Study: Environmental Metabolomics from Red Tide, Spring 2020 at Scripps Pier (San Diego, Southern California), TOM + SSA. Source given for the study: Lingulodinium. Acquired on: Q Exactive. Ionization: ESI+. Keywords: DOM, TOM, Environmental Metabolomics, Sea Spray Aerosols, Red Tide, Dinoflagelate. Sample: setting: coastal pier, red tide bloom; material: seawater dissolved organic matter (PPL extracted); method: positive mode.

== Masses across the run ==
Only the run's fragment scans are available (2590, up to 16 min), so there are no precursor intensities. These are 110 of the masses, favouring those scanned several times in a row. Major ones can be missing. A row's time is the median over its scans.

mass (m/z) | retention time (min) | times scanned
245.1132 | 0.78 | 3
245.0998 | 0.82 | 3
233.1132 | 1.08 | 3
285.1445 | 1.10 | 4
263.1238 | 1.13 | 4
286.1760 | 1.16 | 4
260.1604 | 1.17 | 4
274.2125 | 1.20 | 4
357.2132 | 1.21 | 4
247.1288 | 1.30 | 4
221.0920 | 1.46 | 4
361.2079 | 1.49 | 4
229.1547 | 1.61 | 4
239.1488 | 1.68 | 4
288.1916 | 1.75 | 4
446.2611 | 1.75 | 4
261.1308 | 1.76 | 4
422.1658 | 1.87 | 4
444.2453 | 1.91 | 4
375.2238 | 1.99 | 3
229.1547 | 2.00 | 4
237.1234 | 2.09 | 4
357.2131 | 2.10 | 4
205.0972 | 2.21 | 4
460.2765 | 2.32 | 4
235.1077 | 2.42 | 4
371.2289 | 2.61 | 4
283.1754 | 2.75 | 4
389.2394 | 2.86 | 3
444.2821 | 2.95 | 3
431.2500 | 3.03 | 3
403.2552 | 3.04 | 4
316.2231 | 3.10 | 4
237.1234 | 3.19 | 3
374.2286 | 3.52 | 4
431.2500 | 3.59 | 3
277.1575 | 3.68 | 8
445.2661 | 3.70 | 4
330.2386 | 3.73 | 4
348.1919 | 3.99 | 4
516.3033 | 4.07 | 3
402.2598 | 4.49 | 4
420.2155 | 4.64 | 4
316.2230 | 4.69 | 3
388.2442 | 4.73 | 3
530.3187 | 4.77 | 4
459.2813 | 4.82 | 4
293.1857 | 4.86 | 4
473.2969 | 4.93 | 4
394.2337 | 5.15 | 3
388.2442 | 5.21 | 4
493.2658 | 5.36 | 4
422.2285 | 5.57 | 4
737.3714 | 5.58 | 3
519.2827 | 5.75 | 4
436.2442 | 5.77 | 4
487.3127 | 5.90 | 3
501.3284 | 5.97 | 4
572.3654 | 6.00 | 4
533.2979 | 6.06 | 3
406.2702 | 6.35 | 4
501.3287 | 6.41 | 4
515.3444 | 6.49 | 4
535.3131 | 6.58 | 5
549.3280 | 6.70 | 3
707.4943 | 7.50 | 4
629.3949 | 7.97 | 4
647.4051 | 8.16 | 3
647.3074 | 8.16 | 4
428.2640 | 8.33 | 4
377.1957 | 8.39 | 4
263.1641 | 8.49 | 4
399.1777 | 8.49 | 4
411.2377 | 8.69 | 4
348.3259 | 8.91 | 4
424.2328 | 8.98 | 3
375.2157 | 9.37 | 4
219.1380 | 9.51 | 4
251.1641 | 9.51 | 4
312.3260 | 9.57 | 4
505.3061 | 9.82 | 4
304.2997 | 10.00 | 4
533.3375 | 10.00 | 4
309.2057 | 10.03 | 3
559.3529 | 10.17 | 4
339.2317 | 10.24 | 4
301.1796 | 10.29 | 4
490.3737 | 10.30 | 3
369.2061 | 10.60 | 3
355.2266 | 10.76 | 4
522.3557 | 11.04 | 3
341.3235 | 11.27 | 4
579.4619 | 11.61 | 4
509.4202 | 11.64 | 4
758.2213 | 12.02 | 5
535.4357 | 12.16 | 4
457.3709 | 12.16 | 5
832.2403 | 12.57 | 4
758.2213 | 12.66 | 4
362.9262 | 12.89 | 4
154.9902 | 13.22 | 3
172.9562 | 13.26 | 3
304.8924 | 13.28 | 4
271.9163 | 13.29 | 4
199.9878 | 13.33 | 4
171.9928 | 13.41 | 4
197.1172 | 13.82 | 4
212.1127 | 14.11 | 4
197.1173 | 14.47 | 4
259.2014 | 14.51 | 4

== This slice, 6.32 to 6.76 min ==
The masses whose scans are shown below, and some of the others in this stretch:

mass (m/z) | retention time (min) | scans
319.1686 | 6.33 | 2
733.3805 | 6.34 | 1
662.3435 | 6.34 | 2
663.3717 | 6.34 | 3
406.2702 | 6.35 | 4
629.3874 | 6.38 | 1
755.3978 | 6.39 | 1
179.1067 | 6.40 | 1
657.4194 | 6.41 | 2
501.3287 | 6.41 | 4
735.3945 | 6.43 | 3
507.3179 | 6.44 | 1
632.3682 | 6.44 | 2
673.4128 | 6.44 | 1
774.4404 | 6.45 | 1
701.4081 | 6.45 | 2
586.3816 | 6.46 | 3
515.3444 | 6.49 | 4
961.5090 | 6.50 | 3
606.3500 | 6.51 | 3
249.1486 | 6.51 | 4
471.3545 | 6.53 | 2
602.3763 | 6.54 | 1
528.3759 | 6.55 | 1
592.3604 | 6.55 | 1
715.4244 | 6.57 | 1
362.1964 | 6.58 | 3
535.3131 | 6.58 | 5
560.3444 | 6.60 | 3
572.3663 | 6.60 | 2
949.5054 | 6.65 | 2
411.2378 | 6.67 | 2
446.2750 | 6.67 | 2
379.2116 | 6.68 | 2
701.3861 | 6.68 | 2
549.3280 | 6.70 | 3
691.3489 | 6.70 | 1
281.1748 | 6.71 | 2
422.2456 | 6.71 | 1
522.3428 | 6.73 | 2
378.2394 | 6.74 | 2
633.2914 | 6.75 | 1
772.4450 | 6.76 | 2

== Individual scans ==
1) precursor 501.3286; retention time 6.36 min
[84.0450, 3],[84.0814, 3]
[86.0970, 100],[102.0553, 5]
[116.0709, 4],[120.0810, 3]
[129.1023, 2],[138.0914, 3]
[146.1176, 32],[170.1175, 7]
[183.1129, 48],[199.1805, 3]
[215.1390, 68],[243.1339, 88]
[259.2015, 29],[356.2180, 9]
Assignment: C24H45N4O7+; most likely C24H44N4O7 as [M+H]+. No structure assigned. Confidence 0.94. Class: Polypeptides.
Peaks:
  356.2180 = C17H30N3O5+
  259.2015 = C13H27N2O3+
  243.1339 = C11H19N2O4+
  215.1390 = C10H19N2O3+
  183.1129 = C9H15N2O2+
  170.1175 = C9H16NO2+
  146.1176 = C7H16NO2+
  116.0709 = C5H10NO2+
  102.0553 = C4H8NO2+
  86.0970 = C5H12N+

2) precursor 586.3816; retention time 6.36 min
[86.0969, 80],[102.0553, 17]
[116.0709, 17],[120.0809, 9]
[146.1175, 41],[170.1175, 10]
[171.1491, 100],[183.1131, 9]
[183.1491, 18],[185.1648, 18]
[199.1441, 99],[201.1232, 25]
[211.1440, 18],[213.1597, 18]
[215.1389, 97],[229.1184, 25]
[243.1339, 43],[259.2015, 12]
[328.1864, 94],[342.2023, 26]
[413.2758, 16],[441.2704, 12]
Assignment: C28H52N5O8+; most likely C28H51N5O8 as [M+H]+. No structure assigned. Confidence 0.97. Class: Carboxylic acids and derivatives.
Peaks:
  441.2704 = C21H37N4O6+
  413.2758 = C20H37N4O5+
  342.2023 = C16H28N3O5+
  328.1864 = C15H26N3O5+
  259.2015 = C13H27N2O3+
  243.1339 = C11H19N2O4+
  229.1184 = C10H17N2O4+
  215.1389 = C10H19N2O3+
  213.1597 = C11H21N2O2+
  211.1440 = C11H19N2O2+
  201.1232 = C9H17N2O3+
  199.1441 = C10H19N2O2+
  185.1648 = C10H21N2O+
  183.1491 = C10H19N2O+
  183.1131 = C9H15N2O2+
  171.1491 = C9H19N2O+
  170.1175 = C9H16NO2+
  146.1175 = C7H16NO2+
  116.0709 = C5H10NO2+
  102.0553 = C4H8NO2+
  86.0969 = C5H12N+

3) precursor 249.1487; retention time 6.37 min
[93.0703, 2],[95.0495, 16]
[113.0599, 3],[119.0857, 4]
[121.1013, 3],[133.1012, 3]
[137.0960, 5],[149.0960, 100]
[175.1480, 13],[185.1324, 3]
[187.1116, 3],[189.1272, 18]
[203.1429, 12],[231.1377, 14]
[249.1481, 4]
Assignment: The ion is C15H21O3+. Confidence 1.00.
Peaks:
  249.1481 = precursor
  231.1377 = C15H19O2+ (H2O lost)
  203.1429 = C14H19O+ (CH2O2 lost)
  189.1272 = C13H17O+ (C2H4O2 lost)
  175.1480 = C13H19+ (C2H2O3 lost)
  149.0960 = C10H13O+
  137.0960 = C9H13O+
  95.0495 = C6H7O+

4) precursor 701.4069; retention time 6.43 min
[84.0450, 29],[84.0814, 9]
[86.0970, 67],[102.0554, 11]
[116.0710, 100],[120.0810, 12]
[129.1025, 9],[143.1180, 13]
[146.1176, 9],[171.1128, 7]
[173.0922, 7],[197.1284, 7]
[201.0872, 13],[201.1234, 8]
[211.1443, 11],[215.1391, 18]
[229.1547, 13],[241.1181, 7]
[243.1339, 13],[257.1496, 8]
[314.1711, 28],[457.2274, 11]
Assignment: By mass alone: 173.0922 C7H13N2O3+, 171.1128 C8H15N2O2+, 146.1176 C7H16NO2+, 143.1180 C7H15N2O+, 116.0710 C5H10NO2+, 102.0554 C4H8NO2+.

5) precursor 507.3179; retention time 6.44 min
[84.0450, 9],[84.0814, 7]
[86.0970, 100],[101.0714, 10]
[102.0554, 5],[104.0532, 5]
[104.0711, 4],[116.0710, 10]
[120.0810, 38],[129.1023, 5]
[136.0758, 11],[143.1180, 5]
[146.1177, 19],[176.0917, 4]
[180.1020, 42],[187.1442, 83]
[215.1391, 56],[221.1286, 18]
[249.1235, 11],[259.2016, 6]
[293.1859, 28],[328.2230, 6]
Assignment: By mass alone: 146.1177 C7H16NO2+, 143.1180 C7H15N2O+, 136.0758 C8H10NO+, 116.0710 C5H10NO2+, 102.0554 C4H8NO2+, 101.0714 C4H9N2O+.

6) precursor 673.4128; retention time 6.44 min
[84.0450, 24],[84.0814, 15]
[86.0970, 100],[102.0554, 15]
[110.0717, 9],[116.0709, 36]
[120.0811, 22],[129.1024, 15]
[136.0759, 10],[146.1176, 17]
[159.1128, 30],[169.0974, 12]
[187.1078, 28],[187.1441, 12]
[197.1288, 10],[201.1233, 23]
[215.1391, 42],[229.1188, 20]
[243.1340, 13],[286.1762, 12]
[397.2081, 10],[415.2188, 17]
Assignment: Ion formula probably C31H57N6O10+. Confidence 0.57.
Peaks:
  415.2188 = C18H31N4O7+
  286.1762 = C13H24N3O4+
  243.1340 = C11H19N2O4+
  215.1391 = C10H19N2O3+
  201.1233 = C9H17N2O3+
  197.1288 = C10H17N2O2+
  187.1441 = C9H19N2O2+
  187.1078 = C8H15N2O3+
  169.0974 = C8H13N2O2+
  159.1128 = C7H15N2O2+
  146.1176 = C7H16NO2+
  136.0759 = C8H10NO+
  116.0709 = C5H10NO2+
  110.0717 = C5H8N3+
  102.0554 = C4H8NO2+
  86.0970 = C5H12N+
  84.0814 = C5H10N+
  84.0450 = C4H6NO+

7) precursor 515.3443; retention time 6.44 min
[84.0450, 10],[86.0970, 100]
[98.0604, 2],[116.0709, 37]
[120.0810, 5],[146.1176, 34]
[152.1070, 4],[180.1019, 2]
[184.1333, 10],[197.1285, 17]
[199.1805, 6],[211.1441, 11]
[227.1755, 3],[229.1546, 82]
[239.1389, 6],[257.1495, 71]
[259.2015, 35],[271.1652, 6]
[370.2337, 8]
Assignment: C25H47N4O7+; most likely C25H46N4O7 as [M+H]+. No structure assigned. Confidence 0.98. Class: Polypeptides.
Peaks:
  370.2337 = C18H32N3O5+
  271.1652 = C13H23N2O4+
  259.2015 = C13H27N2O3+
  257.1495 = C12H21N2O4+
  239.1389 = C12H19N2O3+
  229.1546 = C11H21N2O3+
  211.1441 = C11H19N2O2+
  199.1805 = C11H23N2O+
  197.1285 = C10H17N2O2+
  184.1333 = C10H18NO2+
  146.1176 = C7H16NO2+
  116.0709 = C5H10NO2+
  86.0970 = C5H12N+
  84.0450 = C4H6NO+

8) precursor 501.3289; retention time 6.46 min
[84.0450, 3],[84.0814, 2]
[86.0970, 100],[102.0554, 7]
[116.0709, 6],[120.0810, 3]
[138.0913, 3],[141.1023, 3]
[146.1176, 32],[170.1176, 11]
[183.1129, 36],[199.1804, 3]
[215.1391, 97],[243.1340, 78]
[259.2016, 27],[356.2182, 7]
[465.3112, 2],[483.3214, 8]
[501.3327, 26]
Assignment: C24H45N4O7+; most likely C24H44N4O7 as [M+H]+. No structure assigned. Confidence 0.94. Class: Polypeptides.
Peaks:
  501.3327 = precursor
  356.2182 = C17H30N3O5+
  259.2016 = C13H27N2O3+
  243.1340 = C11H19N2O4+
  215.1391 = C10H19N2O3+
  183.1129 = C9H15N2O2+
  170.1176 = C9H16NO2+
  146.1176 = C7H16NO2+
  116.0709 = C5H10NO2+
  102.0554 = C4H8NO2+
  86.0970 = C5H12N+

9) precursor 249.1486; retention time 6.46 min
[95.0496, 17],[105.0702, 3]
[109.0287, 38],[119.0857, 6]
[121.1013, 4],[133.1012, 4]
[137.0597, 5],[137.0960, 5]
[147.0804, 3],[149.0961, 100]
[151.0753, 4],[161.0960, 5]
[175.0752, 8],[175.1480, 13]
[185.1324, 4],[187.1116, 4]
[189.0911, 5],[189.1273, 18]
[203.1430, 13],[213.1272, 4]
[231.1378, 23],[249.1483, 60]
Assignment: The ion is C15H21O3+. Confidence 1.00.
Peaks:
  249.1483 = precursor
  231.1378 = C15H19O2+ (H2O lost)
  203.1430 = C14H19O+ (CH2O2 lost)
  189.1273 = C13H17O+ (C2H4O2 lost)
  189.0911 = C12H13O2+ (C3H8O lost)
  185.1324 = C14H17+ (CH2O2 + H2O lost)
  175.1480 = C13H19+ (C2H2O3 lost)
  175.0752 = C11H11O2+ (C4H10O lost)
  161.0960 = C11H13O+ (C4H8O2 lost)
  151.0753 = C9H11O2+ (C6H10O lost)
  149.0961 = C10H13O+
  137.0960 = C9H13O+
  137.0597 = C8H9O2+
  133.1012 = C10H13+
  121.1013 = C9H13+
  119.0857 = C9H11+
  109.0287 = C6H5O2+
  95.0496 = C6H7O+

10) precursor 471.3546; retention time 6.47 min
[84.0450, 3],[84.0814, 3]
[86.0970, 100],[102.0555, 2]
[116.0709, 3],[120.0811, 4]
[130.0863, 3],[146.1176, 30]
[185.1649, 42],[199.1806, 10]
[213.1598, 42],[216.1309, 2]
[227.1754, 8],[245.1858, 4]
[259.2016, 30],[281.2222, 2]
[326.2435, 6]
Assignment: C24H47N4O5+; most likely C24H46N4O5 as [M+H]+. No structure assigned. Confidence 0.95. Class: Polypeptides.
Peaks:
  326.2435 = C17H32N3O3+
  259.2016 = C13H27N2O3+
  245.1858 = C12H25N2O3+
  227.1754 = C12H23N2O2+
  213.1598 = C11H21N2O2+
  199.1806 = C11H23N2O+
  185.1649 = C10H21N2O+
  146.1176 = C7H16NO2+
  86.0970 = C5H12N+

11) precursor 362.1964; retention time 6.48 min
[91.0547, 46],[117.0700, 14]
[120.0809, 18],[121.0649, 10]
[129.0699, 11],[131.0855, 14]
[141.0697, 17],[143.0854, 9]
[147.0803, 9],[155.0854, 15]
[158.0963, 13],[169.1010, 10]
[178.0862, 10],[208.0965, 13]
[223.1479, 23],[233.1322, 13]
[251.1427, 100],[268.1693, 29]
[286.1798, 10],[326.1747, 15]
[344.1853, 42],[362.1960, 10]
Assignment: The ion is C20H28NO5+. Confidence 1.00.
Peaks:
  362.1960 = precursor
  344.1853 = C20H26NO4+ (H2O lost)
  326.1747 = C20H24NO3+ (2 H2O lost)
  286.1798 = C18H24NO2+ (C2H4O3 lost)
  268.1693 = C18H22NO+ (C2H6O4 lost)
  251.1427 = C18H19O+
  233.1322 = C18H17+
  223.1479 = C17H19+
  208.0965 = C11H14NO3+
  178.0862 = C10H12NO2+
  169.1010 = C13H13+
  158.0963 = C11H12N+
  155.0854 = C12H11+
  147.0803 = C10H11O+
  143.0854 = C11H11+
  141.0697 = C11H9+
  131.0855 = C10H11+
  129.0699 = C10H9+
  121.0649 = C8H9O+
  117.0700 = C9H9+
  91.0547 = C7H7+

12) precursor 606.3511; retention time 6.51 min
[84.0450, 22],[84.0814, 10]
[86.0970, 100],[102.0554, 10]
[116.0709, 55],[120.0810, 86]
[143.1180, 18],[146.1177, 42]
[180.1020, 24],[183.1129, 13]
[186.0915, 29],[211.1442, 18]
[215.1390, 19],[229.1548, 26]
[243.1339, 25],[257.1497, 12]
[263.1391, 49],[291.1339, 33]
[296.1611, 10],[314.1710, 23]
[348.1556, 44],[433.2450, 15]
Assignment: C30H48N5O8+; most likely C30H47N5O8 as [M+H]+. No structure assigned. Confidence 0.93. Class: Polypeptides.
Peaks:
  433.2450 = C22H33N4O5+
  348.1556 = C17H22N3O5+
  314.1710 = C14H24N3O5+
  296.1611 = C14H22N3O4+
  291.1339 = C15H19N2O4+
  263.1391 = C14H19N2O3+
  257.1497 = C12H21N2O4+
  243.1339 = C11H19N2O4+
  229.1548 = C11H21N2O3+
  215.1390 = C10H19N2O3+
  211.1442 = C11H19N2O2+
  186.0915 = C12H12NO+
  183.1129 = C9H15N2O2+
  180.1020 = C10H14NO2+
  146.1177 = C7H16NO2+
  143.1180 = C7H15N2O+
  116.0709 = C5H10NO2+
  102.0554 = C4H8NO2+
  86.0970 = C5H12N+
  84.0814 = C5H10N+
  84.0450 = C4H6NO+

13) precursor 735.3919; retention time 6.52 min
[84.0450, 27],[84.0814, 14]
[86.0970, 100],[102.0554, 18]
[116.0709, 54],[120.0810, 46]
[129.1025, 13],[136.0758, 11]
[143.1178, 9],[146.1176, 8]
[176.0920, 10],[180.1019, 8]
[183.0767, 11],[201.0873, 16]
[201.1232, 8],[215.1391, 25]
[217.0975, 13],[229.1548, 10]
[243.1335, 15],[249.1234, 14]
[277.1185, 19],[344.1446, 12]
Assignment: Ion formula probably C35H55N6O11+. This ion alone may not settle the call. Confidence 0.62.
Peaks:
  277.1185 = C14H17N2O4+
  249.1234 = C13H17N2O3+
  243.1335 = C11H19N2O4+
  229.1548 = C11H21N2O3+
  217.0975 = C12H13N2O2+
  215.1391 = C10H19N2O3+
  201.1232 = C9H17N2O3+
  201.0873 = C8H13N2O4+
  183.0767 = C8H11N2O3+
  180.1019 = C10H14NO2+
  176.0920 = C7H14NO4+
  146.1176 = C7H16NO2+
  143.1178 = C7H15N2O+
  136.0758 = C8H10NO+
  116.0709 = C5H10NO2+
  102.0554 = C4H8NO2+
  86.0970 = C5H12N+
  84.0814 = C5H10N+
  84.0450 = C4H6NO+

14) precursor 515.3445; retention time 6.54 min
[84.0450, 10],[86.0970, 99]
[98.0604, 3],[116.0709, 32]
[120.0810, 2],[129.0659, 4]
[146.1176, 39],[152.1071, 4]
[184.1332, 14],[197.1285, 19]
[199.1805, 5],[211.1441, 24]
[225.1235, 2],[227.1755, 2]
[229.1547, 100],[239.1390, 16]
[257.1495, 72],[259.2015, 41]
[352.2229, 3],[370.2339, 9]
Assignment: C25H47N4O7+; most likely C25H46N4O7 as [M+H]+. No structure assigned. Confidence 0.98. Class: Polypeptides.
Peaks:
  370.2339 = C18H32N3O5+
  259.2015 = C13H27N2O3+
  257.1495 = C12H21N2O4+
  239.1390 = C12H19N2O3+
  229.1547 = C11H21N2O3+
  211.1441 = C11H19N2O2+
  199.1805 = C11H23N2O+
  197.1285 = C10H17N2O2+
  184.1332 = C10H18NO2+
  146.1176 = C7H16NO2+
  116.0709 = C5H10NO2+
  86.0970 = C5H12N+
  84.0450 = C4H6NO+

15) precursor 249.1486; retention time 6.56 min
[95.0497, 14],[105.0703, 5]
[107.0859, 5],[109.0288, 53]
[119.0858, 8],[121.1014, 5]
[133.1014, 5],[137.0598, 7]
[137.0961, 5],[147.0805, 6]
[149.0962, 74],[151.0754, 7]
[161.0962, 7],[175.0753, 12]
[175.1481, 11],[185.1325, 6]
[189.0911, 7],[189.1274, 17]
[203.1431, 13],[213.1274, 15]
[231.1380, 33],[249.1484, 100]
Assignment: C15H21O3+; most likely C15H20O3 as [M+H]+. No structure assigned. Confidence 0.72.
Peaks:
  249.1484 = precursor
  231.1380 = C15H19O2+ (H2O lost)
  213.1274 = C15H17O+ (2 H2O lost)
  203.1431 = C14H19O+ (CH2O2 lost)
  189.1274 = C13H17O+ (C2H4O2 lost)
  189.0911 = C12H13O2+ (C3H8O lost)
  185.1325 = C14H17+ (CH2O2 + H2O lost)
  175.1481 = C13H19+ (C2H2O3 lost)
  175.0753 = C11H11O2+ (C4H10O lost)
  161.0962 = C11H13O+ (C4H8O2 lost)
  151.0754 = C9H11O2+ (C6H10O lost)
  149.0962 = C10H13O+
  147.0805 = C10H11O+
  137.0961 = C9H13O+
  137.0598 = C8H9O2+
  133.1014 = C10H13+
  121.1014 = C9H13+
  119.0858 = C9H11+
  109.0288 = C6H5O2+
  107.0859 = C8H11+
  105.0703 = C8H9+
  95.0497 = C6H7O+

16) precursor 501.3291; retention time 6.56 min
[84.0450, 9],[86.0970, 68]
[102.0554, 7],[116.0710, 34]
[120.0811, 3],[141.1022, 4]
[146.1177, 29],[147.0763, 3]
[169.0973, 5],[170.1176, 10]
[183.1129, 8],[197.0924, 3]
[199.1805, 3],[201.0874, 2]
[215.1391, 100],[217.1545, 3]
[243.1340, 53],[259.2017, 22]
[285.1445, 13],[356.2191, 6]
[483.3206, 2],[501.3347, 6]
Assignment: C24H45N4O7+; most likely C24H44N4O7 as [M+H]+. No structure assigned. Confidence 0.93. Class: Polypeptides.
Peaks:
  356.2191 = C17H30N3O5+
  285.1445 = C13H21N2O5+
  259.2017 = C13H27N2O3+
  243.1340 = C11H19N2O4+
  215.1391 = C10H19N2O3+
  183.1129 = C9H15N2O2+
  170.1176 = C9H16NO2+
  169.0973 = C8H13N2O2+
  146.1177 = C7H16NO2+
  116.0710 = C5H10NO2+
  102.0554 = C4H8NO2+
  86.0970 = C5H12N+
  84.0450 = C4H6NO+

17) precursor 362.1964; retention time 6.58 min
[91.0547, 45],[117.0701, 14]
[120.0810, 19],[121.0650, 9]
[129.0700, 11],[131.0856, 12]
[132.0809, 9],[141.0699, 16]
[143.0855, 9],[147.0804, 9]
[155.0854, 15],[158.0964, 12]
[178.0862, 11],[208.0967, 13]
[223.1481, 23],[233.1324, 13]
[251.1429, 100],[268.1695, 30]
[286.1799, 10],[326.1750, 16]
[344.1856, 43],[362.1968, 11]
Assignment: The ion is C20H28NO5+. Confidence 1.00.
Peaks:
  362.1968 = precursor
  344.1856 = C20H26NO4+ (H2O lost)
  326.1750 = C20H24NO3+ (2 H2O lost)
  286.1799 = C18H24NO2+ (C2H4O3 lost)
  268.1695 = C18H22NO+ (C2H6O4 lost)
  251.1429 = C18H19O+
  233.1324 = C18H17+
  223.1481 = C17H19+
  208.0967 = C11H14NO3+
  178.0862 = C10H12NO2+
  158.0964 = C11H12N+
  155.0854 = C12H11+
  147.0804 = C10H11O+
  143.0855 = C11H11+
  141.0699 = C11H9+
  132.0809 = C9H10N+
  131.0856 = C10H11+
  129.0700 = C10H9+
  121.0650 = C8H9O+
  117.0701 = C9H9+
  91.0547 = C7H7+

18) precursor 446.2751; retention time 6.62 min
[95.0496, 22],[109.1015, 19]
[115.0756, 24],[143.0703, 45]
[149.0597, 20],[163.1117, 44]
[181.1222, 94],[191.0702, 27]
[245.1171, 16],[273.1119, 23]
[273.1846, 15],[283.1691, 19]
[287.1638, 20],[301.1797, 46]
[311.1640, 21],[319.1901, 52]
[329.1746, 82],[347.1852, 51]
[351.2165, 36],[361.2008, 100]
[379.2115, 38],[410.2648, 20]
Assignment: C22H40NO8+; most likely C22H36O8 as [M+NH4]+. No structure assigned. Confidence 0.93.
Peaks:
  379.2115 = C21H31O6+
  361.2008 = C21H29O5+
  351.2165 = C20H31O5+
  347.1852 = C20H27O5+
  329.1746 = C20H25O4+
  319.1901 = C19H27O4+
  301.1797 = C19H25O3+
  283.1691 = C19H23O2+
  245.1171 = C15H17O3+
  191.0702 = C11H11O3+
  181.1222 = C11H17O2+
  163.1117 = C11H15O+
  149.0597 = C9H9O2+
  143.0703 = C7H11O3+
  115.0756 = C6H11O2+
  109.1015 = C8H13+
  95.0496 = C6H7O+

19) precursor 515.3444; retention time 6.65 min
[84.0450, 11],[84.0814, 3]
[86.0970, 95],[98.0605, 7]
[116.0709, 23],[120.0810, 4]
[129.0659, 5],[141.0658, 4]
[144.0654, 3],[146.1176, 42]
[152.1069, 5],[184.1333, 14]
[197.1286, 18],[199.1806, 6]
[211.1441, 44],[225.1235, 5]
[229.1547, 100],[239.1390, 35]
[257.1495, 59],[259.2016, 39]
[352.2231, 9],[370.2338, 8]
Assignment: C25H47N4O7+; most likely C25H46N4O7 as [M+H]+. No structure assigned. Confidence 0.98. Class: Polypeptides.
Peaks:
  370.2338 = C18H32N3O5+
  352.2231 = C18H30N3O4+
  259.2016 = C13H27N2O3+
  257.1495 = C12H21N2O4+
  239.1390 = C12H19N2O3+
  229.1547 = C11H21N2O3+
  225.1235 = C11H17N2O3+
  211.1441 = C11H19N2O2+
  199.1806 = C11H23N2O+
  197.1286 = C10H17N2O2+
  184.1333 = C10H18NO2+
  152.1069 = C9H14NO+
  146.1176 = C7H16NO2+
  141.0658 = C6H9N2O2+
  129.0659 = C5H9N2O2+
  116.0709 = C5H10NO2+
  98.0605 = C5H8NO+
  86.0970 = C5H12N+
  84.0450 = C4H6NO+

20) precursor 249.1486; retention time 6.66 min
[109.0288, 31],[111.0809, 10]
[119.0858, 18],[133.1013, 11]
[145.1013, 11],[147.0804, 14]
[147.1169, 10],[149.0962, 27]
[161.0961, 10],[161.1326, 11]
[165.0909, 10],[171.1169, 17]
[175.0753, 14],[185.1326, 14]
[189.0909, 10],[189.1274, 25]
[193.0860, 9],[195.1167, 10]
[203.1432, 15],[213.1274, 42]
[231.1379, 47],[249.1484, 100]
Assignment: The ion is C15H21O3+. Confidence 1.00.
Peaks:
  249.1484 = precursor
  231.1379 = C15H19O2+ (H2O lost)
  213.1274 = C15H17O+ (2 H2O lost)
  203.1432 = C14H19O+ (CH2O2 lost)
  195.1167 = C15H15+ (3 H2O lost)
  193.0860 = C11H13O3+ (C4H8 lost)
  189.1274 = C13H17O+ (C2H4O2 lost)
  189.0909 = C12H13O2+ (C3H8O lost)
  185.1326 = C14H17+ (CH2O2 + H2O lost)
  175.0753 = C11H11O2+ (C4H10O lost)
  171.1169 = C13H15+ (C2H6O3 lost)
  165.0909 = C10H13O2+ (C5H8O lost)
  161.1326 = C12H17+ (C3H4O3 lost)
  161.0961 = C11H13O+ (C4H8O2 lost)
  149.0962 = C10H13O+
  147.1169 = C11H15+
  147.0804 = C10H11O+
  145.1013 = C11H13+
  133.1013 = C10H13+
  119.0858 = C9H11+
  111.0809 = C7H11O+
  109.0288 = C6H5O2+

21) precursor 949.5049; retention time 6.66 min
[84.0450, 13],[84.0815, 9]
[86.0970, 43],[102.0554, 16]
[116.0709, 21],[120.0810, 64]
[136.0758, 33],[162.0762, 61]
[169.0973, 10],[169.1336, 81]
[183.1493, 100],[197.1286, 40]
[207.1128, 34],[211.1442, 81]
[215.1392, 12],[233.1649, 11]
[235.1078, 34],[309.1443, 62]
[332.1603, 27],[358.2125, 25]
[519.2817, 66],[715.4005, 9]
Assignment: By mass alone: 169.1336 C9H17N2O+, 169.0973 C8H13N2O2+, 162.0762 C6H12NO4+, 136.0758 C8H10NO+, 116.0709 C5H10NO2+, 102.0554 C4H8NO2+. Commonly read as 136.0758 (tyrosine immonium), though other structures fit.

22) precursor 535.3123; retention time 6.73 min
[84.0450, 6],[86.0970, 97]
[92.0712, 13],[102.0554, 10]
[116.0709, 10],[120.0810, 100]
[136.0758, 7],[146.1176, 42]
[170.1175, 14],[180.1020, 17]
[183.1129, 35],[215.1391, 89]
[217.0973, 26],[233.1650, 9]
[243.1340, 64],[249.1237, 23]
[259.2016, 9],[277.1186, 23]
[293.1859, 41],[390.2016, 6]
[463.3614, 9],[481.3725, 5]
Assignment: C27H43N4O7+; most likely C27H42N4O7 as [M+H]+. No structure assigned. Confidence 0.98. Class: Polypeptides.
Peaks:
  390.2016 = C20H28N3O5+
  293.1859 = C16H25N2O3+
  277.1186 = C14H17N2O4+
  259.2016 = C13H27N2O3+
  249.1237 = C13H17N2O3+
  243.1340 = C11H19N2O4+
  233.1650 = C14H21N2O+
  217.0973 = C12H13N2O2+
  215.1391 = C10H19N2O3+
  183.1129 = C9H15N2O2+
  180.1020 = C10H14NO2+
  170.1175 = C9H16NO2+
  146.1176 = C7H16NO2+
  136.0758 = C8H10NO+
  116.0709 = C5H10NO2+
  102.0554 = C4H8NO2+
  92.0712 = C3H10NO2+
  86.0970 = C5H12N+
  84.0450 = C4H6NO+

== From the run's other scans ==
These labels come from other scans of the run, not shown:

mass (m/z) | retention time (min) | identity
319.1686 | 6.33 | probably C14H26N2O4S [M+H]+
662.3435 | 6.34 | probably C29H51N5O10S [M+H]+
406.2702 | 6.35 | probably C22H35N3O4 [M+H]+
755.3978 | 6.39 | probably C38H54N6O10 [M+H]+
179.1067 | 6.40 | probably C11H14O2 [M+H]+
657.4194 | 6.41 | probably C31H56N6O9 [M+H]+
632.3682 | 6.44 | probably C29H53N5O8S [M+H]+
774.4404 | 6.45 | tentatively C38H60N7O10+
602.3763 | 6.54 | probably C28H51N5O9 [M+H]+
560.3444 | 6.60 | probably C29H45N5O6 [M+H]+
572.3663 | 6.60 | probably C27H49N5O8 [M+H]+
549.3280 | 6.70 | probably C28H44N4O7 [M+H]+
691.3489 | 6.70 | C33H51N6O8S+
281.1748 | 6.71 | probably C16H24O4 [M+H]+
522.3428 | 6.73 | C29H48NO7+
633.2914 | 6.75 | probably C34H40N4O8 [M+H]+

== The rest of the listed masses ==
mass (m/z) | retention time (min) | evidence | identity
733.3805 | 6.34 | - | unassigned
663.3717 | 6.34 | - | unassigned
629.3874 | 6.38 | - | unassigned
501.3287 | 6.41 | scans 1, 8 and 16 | probably C24H44N4O7 [M+H]+
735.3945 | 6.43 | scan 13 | tentatively C35H55N6O11+
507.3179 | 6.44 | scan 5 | unassigned
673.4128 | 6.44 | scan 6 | tentatively C31H57N6O10+
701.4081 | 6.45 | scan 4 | unassigned
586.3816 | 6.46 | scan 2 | probably C28H51N5O8 [M+H]+
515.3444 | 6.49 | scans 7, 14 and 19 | probably C25H46N4O7 [M+H]+
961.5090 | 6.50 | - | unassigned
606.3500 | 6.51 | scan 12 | probably C30H47N5O8 [M+H]+
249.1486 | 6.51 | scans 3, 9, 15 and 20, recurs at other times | probably C15H20O3 [M+H]+ (perhaps background, or a peak's tail)
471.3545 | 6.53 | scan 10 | probably C24H46N4O5 [M+H]+
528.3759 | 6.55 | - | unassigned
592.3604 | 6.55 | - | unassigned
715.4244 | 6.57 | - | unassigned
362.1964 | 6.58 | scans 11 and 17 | C20H28NO5+
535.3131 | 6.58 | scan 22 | probably C27H42N4O7 [M+H]+
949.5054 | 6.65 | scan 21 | unassigned
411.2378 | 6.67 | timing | probably [M+H-H2O]+ of the molecule that gives 446.2750 (C22H36O8)
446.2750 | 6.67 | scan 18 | probably C22H36O8 [M+NH4]+
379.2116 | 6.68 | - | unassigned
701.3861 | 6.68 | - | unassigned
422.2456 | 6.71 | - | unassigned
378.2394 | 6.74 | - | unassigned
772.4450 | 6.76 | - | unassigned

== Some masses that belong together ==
- At 6.67 min, 2 masses probably come from one molecule, C22H36O8: 446.2750 [M+NH4]+ and 411.2378 [M+H-H2O]+.